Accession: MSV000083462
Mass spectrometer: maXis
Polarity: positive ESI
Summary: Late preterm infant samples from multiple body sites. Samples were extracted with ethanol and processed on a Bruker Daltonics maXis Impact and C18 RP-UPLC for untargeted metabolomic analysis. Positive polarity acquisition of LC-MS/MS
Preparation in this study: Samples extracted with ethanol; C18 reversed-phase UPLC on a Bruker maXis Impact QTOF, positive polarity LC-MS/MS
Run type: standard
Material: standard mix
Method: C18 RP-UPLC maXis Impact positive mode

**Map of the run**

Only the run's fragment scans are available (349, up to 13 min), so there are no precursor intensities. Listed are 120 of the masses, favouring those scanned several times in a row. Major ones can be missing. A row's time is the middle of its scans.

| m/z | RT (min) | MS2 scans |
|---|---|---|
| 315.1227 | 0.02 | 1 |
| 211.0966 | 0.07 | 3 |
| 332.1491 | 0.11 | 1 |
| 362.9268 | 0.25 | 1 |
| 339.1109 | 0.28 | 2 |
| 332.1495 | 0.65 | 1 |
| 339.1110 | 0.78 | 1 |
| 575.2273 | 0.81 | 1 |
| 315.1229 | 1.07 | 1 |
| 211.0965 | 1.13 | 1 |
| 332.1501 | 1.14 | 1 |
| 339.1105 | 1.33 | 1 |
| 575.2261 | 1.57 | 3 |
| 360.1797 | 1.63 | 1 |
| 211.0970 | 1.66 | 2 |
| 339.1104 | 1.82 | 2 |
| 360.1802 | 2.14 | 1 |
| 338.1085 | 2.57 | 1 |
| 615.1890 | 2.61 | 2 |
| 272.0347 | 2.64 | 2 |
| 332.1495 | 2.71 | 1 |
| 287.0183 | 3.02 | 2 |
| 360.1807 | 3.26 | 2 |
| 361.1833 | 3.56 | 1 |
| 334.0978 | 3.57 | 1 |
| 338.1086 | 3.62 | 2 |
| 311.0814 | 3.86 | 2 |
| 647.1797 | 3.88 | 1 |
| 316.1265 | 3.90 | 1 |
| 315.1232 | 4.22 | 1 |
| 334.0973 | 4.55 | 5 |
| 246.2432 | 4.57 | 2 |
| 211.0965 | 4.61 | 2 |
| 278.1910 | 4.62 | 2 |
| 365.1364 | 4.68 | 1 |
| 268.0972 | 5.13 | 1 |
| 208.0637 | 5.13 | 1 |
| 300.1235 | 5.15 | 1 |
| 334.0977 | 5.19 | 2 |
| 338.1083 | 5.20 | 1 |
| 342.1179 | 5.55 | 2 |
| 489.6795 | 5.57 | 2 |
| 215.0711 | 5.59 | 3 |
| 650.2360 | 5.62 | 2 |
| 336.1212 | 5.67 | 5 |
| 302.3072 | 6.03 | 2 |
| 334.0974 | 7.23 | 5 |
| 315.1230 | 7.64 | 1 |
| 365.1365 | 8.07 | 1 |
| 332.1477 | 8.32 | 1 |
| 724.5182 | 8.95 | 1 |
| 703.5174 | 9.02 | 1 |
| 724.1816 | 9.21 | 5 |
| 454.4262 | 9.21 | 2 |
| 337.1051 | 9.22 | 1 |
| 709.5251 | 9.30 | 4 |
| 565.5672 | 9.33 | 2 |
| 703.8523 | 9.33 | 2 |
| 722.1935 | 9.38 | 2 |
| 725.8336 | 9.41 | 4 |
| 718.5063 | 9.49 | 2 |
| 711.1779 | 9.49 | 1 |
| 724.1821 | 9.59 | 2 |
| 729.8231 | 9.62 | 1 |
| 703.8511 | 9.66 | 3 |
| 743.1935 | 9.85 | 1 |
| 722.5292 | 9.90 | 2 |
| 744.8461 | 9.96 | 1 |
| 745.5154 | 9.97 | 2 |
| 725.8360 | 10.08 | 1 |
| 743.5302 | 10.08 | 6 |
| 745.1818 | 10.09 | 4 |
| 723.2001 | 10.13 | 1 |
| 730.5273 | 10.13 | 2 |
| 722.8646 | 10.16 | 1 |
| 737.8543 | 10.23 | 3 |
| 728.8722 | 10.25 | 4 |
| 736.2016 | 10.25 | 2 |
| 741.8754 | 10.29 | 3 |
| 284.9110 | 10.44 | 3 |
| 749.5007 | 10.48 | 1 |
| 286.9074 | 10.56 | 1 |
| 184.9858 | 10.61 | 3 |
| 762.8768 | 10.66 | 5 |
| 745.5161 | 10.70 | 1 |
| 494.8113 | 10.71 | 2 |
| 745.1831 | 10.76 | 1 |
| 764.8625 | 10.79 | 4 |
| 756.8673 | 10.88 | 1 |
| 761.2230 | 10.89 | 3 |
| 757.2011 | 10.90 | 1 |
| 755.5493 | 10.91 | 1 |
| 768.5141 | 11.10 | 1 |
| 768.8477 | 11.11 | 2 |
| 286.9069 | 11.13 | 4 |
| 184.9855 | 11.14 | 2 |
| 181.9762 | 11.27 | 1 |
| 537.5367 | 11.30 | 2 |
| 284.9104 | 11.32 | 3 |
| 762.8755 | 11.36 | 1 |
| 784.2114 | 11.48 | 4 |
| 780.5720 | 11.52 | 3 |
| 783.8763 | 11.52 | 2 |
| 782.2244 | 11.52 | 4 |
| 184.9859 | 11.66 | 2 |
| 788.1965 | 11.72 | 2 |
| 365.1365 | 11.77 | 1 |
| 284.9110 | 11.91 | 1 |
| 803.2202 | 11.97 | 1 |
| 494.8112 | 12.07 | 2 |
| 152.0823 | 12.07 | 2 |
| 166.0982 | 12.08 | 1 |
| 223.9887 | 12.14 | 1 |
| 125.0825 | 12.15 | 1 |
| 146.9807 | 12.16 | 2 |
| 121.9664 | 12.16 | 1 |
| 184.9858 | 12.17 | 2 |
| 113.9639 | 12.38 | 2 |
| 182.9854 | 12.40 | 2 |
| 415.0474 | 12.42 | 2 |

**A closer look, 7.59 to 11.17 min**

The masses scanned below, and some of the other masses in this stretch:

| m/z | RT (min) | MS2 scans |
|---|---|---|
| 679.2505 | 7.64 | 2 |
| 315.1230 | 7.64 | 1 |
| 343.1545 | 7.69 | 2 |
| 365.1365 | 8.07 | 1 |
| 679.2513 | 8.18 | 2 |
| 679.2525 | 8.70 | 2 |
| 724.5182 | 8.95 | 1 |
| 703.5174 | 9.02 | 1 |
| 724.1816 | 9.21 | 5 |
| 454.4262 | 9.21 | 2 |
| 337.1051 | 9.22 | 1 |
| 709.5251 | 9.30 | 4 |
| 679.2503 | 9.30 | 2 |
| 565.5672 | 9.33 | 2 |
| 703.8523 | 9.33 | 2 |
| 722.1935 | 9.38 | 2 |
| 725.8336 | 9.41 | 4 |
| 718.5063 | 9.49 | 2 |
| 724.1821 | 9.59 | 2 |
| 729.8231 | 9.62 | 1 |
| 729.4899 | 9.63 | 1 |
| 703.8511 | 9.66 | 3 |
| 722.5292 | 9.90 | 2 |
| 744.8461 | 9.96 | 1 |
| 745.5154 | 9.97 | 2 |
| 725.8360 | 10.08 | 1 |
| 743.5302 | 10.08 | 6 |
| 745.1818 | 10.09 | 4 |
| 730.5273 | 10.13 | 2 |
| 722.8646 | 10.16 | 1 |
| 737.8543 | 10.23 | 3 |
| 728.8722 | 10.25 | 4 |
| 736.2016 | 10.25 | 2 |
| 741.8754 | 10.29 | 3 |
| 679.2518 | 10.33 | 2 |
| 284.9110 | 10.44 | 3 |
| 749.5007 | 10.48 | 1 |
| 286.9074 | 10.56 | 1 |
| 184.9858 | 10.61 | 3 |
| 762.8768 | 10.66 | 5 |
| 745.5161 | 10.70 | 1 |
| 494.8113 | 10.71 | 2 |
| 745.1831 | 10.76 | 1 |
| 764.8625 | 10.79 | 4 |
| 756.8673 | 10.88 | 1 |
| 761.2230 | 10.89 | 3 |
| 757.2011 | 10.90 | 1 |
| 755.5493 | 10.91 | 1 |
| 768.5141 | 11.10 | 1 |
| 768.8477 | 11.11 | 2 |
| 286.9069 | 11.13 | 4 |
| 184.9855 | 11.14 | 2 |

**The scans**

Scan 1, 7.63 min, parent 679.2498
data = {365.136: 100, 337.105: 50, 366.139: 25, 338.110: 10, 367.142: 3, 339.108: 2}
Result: Ranked ion formulas (unconfirmed): C29H43O18+ 0.10.

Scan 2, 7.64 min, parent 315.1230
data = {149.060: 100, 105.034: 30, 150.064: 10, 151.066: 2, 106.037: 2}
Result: Likely Diethylene glycol dibenzoate, O=C(OCCOCCOC(=O)c1ccccc1)c1ccccc1 or a close isomer (C18H18O5, [M+H]+).
Peak assignments: 149.060 = C9H9O2+; 105.034 = C7H5O+
Candidates for C18H18O5 [M+H]+, with the chance of each: Diethylene glycol dibenzoate, O=C(OCCOCCOC(=O)c1ccccc1)c1ccccc1 0.42; not listed 0.58

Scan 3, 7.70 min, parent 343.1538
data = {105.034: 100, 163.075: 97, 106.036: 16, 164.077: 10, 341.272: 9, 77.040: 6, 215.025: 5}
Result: [M+H]+ of C20H22O5; best candidate, uncertain: Di(propylene glycol) dibenzoate, CC(COCC(C)OC(=O)c1ccccc1)OC(=O)c1ccccc1. Class: Benzene and substituted derivatives.
Peak assignments: 163.075 = C10H11O2+; 105.034 = C7H5O+; 77.040 = C6H5+
Candidates for C20H22O5 [M+H]+, with the chance of each: Di(propylene glycol) dibenzoate, CC(COCC(C)OC(=O)c1ccccc1)OC(=O)c1ccccc1 0.60; 2-(2-benzoyloxypropoxy)propyl benzoate, CC(COC(=O)c1ccccc1)OCC(C)OC(=O)c1ccccc1 0.11; 3-(3-benzoyloxypropoxy)propyl benzoate, O=C(OCCCOCCCOC(=O)c1ccccc1)c1ccccc1 0.10; 2-(1-benzoyloxypropan-2-yloxy)propyl benzoate, CC(COC(=O)c1ccccc1)OC(C)COC(=O)c1ccccc1 0.09; not listed 0.10

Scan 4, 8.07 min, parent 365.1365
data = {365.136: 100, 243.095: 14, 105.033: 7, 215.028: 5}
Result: Ion formula C20H22NaO5+; adduct and structure open. This scan alone may not settle the call.

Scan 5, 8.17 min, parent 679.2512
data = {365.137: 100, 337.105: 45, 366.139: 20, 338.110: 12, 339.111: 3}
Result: Ranked ion formulas (unconfirmed): C40H39O10+ 0.13.

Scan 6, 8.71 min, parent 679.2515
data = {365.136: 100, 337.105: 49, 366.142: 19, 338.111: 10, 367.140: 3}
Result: Ranked ion formulas (unconfirmed): C40H39O10+ 0.18.

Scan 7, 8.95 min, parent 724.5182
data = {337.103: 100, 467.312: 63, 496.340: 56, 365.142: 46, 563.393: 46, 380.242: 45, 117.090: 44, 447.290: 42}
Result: Tentative composition C39H76NNaO7P+. Another ion of the same compound would help confirm this.

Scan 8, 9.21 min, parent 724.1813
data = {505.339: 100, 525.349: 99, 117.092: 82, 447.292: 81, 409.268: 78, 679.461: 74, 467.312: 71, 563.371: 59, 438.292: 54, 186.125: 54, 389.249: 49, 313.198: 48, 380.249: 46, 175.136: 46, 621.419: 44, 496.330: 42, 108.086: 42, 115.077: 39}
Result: Fragments with one fitting formula: 115.077 C6H11O2+.

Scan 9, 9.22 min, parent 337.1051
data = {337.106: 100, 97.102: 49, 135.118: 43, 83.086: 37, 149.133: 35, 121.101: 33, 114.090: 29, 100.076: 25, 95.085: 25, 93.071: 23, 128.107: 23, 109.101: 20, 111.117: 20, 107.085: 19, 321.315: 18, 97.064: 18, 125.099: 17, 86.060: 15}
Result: Tentative composition C18H18NaO5+. This scan alone may not settle the call.

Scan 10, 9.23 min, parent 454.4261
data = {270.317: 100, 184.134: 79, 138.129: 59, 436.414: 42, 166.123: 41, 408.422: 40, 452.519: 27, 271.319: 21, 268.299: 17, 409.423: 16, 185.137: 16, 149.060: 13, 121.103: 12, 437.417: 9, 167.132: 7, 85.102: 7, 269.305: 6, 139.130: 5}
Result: [M+H]+ of C28H55NO3; a weak lead is 10-(octadecylamino)-10-oxodecanoic acid, CCCCCCCCCCCCCCCCCCNC(=O)CCCCCCCCC(=O)O or something close to it. Class: Fatty Acyls. This scan alone may not settle the call.
Peak assignments: 436.414 = C28H54NO2+ (loss of H2O); 408.422 = C27H54NO+ (loss of CH2O2); 270.317 = C18H40N+; 268.299 = C18H38N+; 184.134 = C10H18NO2+; 166.123 = C10H16NO+; 138.129 = C9H16N+; 121.103 = C9H13+; 85.102 = C6H13+

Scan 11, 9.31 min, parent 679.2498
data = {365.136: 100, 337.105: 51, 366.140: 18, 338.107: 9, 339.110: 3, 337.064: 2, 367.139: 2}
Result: Ranked ion formulas (unconfirmed): C29H43O18+ 0.10.

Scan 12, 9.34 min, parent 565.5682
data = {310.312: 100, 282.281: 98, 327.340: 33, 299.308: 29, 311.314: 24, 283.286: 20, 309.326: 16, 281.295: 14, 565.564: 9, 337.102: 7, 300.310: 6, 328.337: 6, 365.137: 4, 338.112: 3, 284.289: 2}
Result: Likely N-[2-(hexadecanoylamino)ethyl]octadecanamide, CCCCCCCCCCCCCCCCCC(=O)NCCNC(=O)CCCCCCCCCCCCCCC or a close isomer (C36H72N2O2, [M+H]+).
Peak assignments: 565.564 = precursor; 327.340 = C20H43N2O+; 310.312 = C20H40NO+; 309.326 = C20H41N2+; 299.308 = C18H39N2O+; 282.281 = C18H36NO+; 281.295 = C18H37N2+

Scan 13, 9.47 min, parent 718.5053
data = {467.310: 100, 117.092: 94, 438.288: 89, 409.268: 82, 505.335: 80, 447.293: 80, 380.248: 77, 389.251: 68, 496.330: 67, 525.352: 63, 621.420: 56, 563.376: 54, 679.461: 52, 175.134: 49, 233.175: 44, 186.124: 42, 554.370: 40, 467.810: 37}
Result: Ranked ion formulas (unconfirmed): C38H73NO9P+ 0.16.

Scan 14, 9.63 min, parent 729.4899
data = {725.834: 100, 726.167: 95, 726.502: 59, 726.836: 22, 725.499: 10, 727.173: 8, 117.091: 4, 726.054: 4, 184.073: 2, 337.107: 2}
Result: Tentative composition C41H71NaO7P+. Another ion of the same compound would help confirm this. Much of the strong signal is not assigned to this ion.

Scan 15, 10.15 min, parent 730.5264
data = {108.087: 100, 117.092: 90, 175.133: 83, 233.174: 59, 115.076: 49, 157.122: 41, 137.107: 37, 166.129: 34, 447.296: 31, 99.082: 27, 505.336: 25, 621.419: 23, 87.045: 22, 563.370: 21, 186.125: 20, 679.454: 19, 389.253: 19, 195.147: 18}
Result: Fragments with one fitting formula: 87.045 C4H7O2+.

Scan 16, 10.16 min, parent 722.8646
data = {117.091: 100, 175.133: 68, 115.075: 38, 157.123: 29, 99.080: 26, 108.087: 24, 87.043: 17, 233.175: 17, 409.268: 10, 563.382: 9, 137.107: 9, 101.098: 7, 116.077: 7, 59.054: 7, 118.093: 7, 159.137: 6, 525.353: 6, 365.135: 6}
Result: Fragments with one fitting formula: 101.098 C6H13O+, 87.043 C4H7O2+.

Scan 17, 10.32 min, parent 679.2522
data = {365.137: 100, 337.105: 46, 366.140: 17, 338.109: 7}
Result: Ranked ion formulas (unconfirmed): C40H39O10+ 0.16.

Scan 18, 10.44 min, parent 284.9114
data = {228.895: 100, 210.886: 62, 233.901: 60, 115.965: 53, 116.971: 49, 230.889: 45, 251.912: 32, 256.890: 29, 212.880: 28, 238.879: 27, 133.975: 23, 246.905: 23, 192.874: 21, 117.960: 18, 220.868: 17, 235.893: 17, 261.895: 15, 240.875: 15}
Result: Likely inorganic or metal-containing ion.

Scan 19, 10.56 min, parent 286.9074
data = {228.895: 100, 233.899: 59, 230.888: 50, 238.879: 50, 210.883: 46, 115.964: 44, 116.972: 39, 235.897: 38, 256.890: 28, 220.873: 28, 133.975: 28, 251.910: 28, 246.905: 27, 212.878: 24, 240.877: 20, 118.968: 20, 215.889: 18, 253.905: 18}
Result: Likely inorganic or metal-containing ion.

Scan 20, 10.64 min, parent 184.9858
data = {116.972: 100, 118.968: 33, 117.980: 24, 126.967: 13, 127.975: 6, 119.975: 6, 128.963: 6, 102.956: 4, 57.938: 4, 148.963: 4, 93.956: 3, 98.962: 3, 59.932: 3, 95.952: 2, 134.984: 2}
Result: Likely inorganic or metal-containing ion.

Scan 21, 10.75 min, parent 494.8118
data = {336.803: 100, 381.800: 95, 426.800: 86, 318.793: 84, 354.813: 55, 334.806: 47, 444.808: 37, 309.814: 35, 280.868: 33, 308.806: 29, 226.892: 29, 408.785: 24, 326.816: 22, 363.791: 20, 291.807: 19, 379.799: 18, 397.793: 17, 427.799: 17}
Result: Likely inorganic or metal-containing ion.

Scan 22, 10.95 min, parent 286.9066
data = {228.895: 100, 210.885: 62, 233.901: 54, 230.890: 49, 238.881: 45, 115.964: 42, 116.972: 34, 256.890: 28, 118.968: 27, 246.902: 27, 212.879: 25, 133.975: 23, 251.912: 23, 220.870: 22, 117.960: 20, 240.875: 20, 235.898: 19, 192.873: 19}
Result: Likely inorganic or metal-containing ion.

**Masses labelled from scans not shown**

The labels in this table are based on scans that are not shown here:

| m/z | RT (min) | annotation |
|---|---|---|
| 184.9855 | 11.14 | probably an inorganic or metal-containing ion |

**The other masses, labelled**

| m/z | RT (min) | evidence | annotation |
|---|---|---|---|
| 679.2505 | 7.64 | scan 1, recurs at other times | not assigned (perhaps background, or a peak's tail) |
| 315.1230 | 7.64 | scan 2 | likely Diethylene glycol dibenzoate or an isomer, C18H18O5 [M+H]+, usually a lab contaminant |
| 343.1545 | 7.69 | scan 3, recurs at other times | tentatively Di(propylene glycol) dibenzoate, C20H22O5 [M+H]+, usually a lab contaminant (perhaps background, or a peak's tail) |
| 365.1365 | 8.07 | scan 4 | probably C20H22NaO5+ |
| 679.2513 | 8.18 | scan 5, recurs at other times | not assigned (perhaps background, or a peak's tail) |
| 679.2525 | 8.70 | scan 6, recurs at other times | not assigned (perhaps background, or a peak's tail) |
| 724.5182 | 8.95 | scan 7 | tentatively C39H76NNaO7P+ |
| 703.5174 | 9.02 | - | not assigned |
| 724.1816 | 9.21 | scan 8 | not assigned |
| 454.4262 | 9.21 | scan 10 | tentatively 10-(octadecylamino)-10-oxodecanoic acid or an isomer, C28H55NO3 [M+H]+, usually a lab contaminant |
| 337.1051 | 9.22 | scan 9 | tentatively C18H18NaO5+ |
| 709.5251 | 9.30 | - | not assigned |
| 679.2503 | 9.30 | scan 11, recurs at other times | not assigned (perhaps background, or a peak's tail) |
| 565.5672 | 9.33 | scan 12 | likely N-[2-(hexadecanoylamino)ethyl]octadecanamide or an isomer, C36H72N2O2 [M+H]+, usually a lab contaminant |
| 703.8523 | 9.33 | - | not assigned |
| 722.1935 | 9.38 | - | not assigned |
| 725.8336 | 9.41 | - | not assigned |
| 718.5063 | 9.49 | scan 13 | not assigned |
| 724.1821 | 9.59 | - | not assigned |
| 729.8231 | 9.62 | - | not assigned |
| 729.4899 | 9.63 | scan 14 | tentatively C41H71NaO7P+ (the spectrum may be mixed) |
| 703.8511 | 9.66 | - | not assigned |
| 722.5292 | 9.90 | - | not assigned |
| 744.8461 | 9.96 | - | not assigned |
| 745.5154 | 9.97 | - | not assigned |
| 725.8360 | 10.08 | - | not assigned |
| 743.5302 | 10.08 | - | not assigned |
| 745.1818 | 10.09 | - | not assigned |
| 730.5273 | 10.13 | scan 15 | not assigned |
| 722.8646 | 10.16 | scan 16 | not assigned |
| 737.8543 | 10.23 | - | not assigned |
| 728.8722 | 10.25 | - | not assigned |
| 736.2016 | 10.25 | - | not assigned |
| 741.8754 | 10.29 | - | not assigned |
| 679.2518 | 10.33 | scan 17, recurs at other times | not assigned (perhaps background, or a peak's tail) |
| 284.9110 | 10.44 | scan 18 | probably an inorganic or metal-containing ion |
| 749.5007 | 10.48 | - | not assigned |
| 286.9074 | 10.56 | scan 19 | probably an inorganic or metal-containing ion |
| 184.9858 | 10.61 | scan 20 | probably an inorganic or metal-containing ion |
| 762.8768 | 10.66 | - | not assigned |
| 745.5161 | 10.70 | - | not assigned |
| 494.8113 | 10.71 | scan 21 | probably an inorganic or metal-containing ion |
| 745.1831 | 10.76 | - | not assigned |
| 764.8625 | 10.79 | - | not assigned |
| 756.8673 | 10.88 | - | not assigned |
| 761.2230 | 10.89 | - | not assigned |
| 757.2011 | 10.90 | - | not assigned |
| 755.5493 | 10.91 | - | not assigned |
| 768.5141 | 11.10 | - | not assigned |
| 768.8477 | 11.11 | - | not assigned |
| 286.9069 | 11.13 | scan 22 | probably an inorganic or metal-containing ion |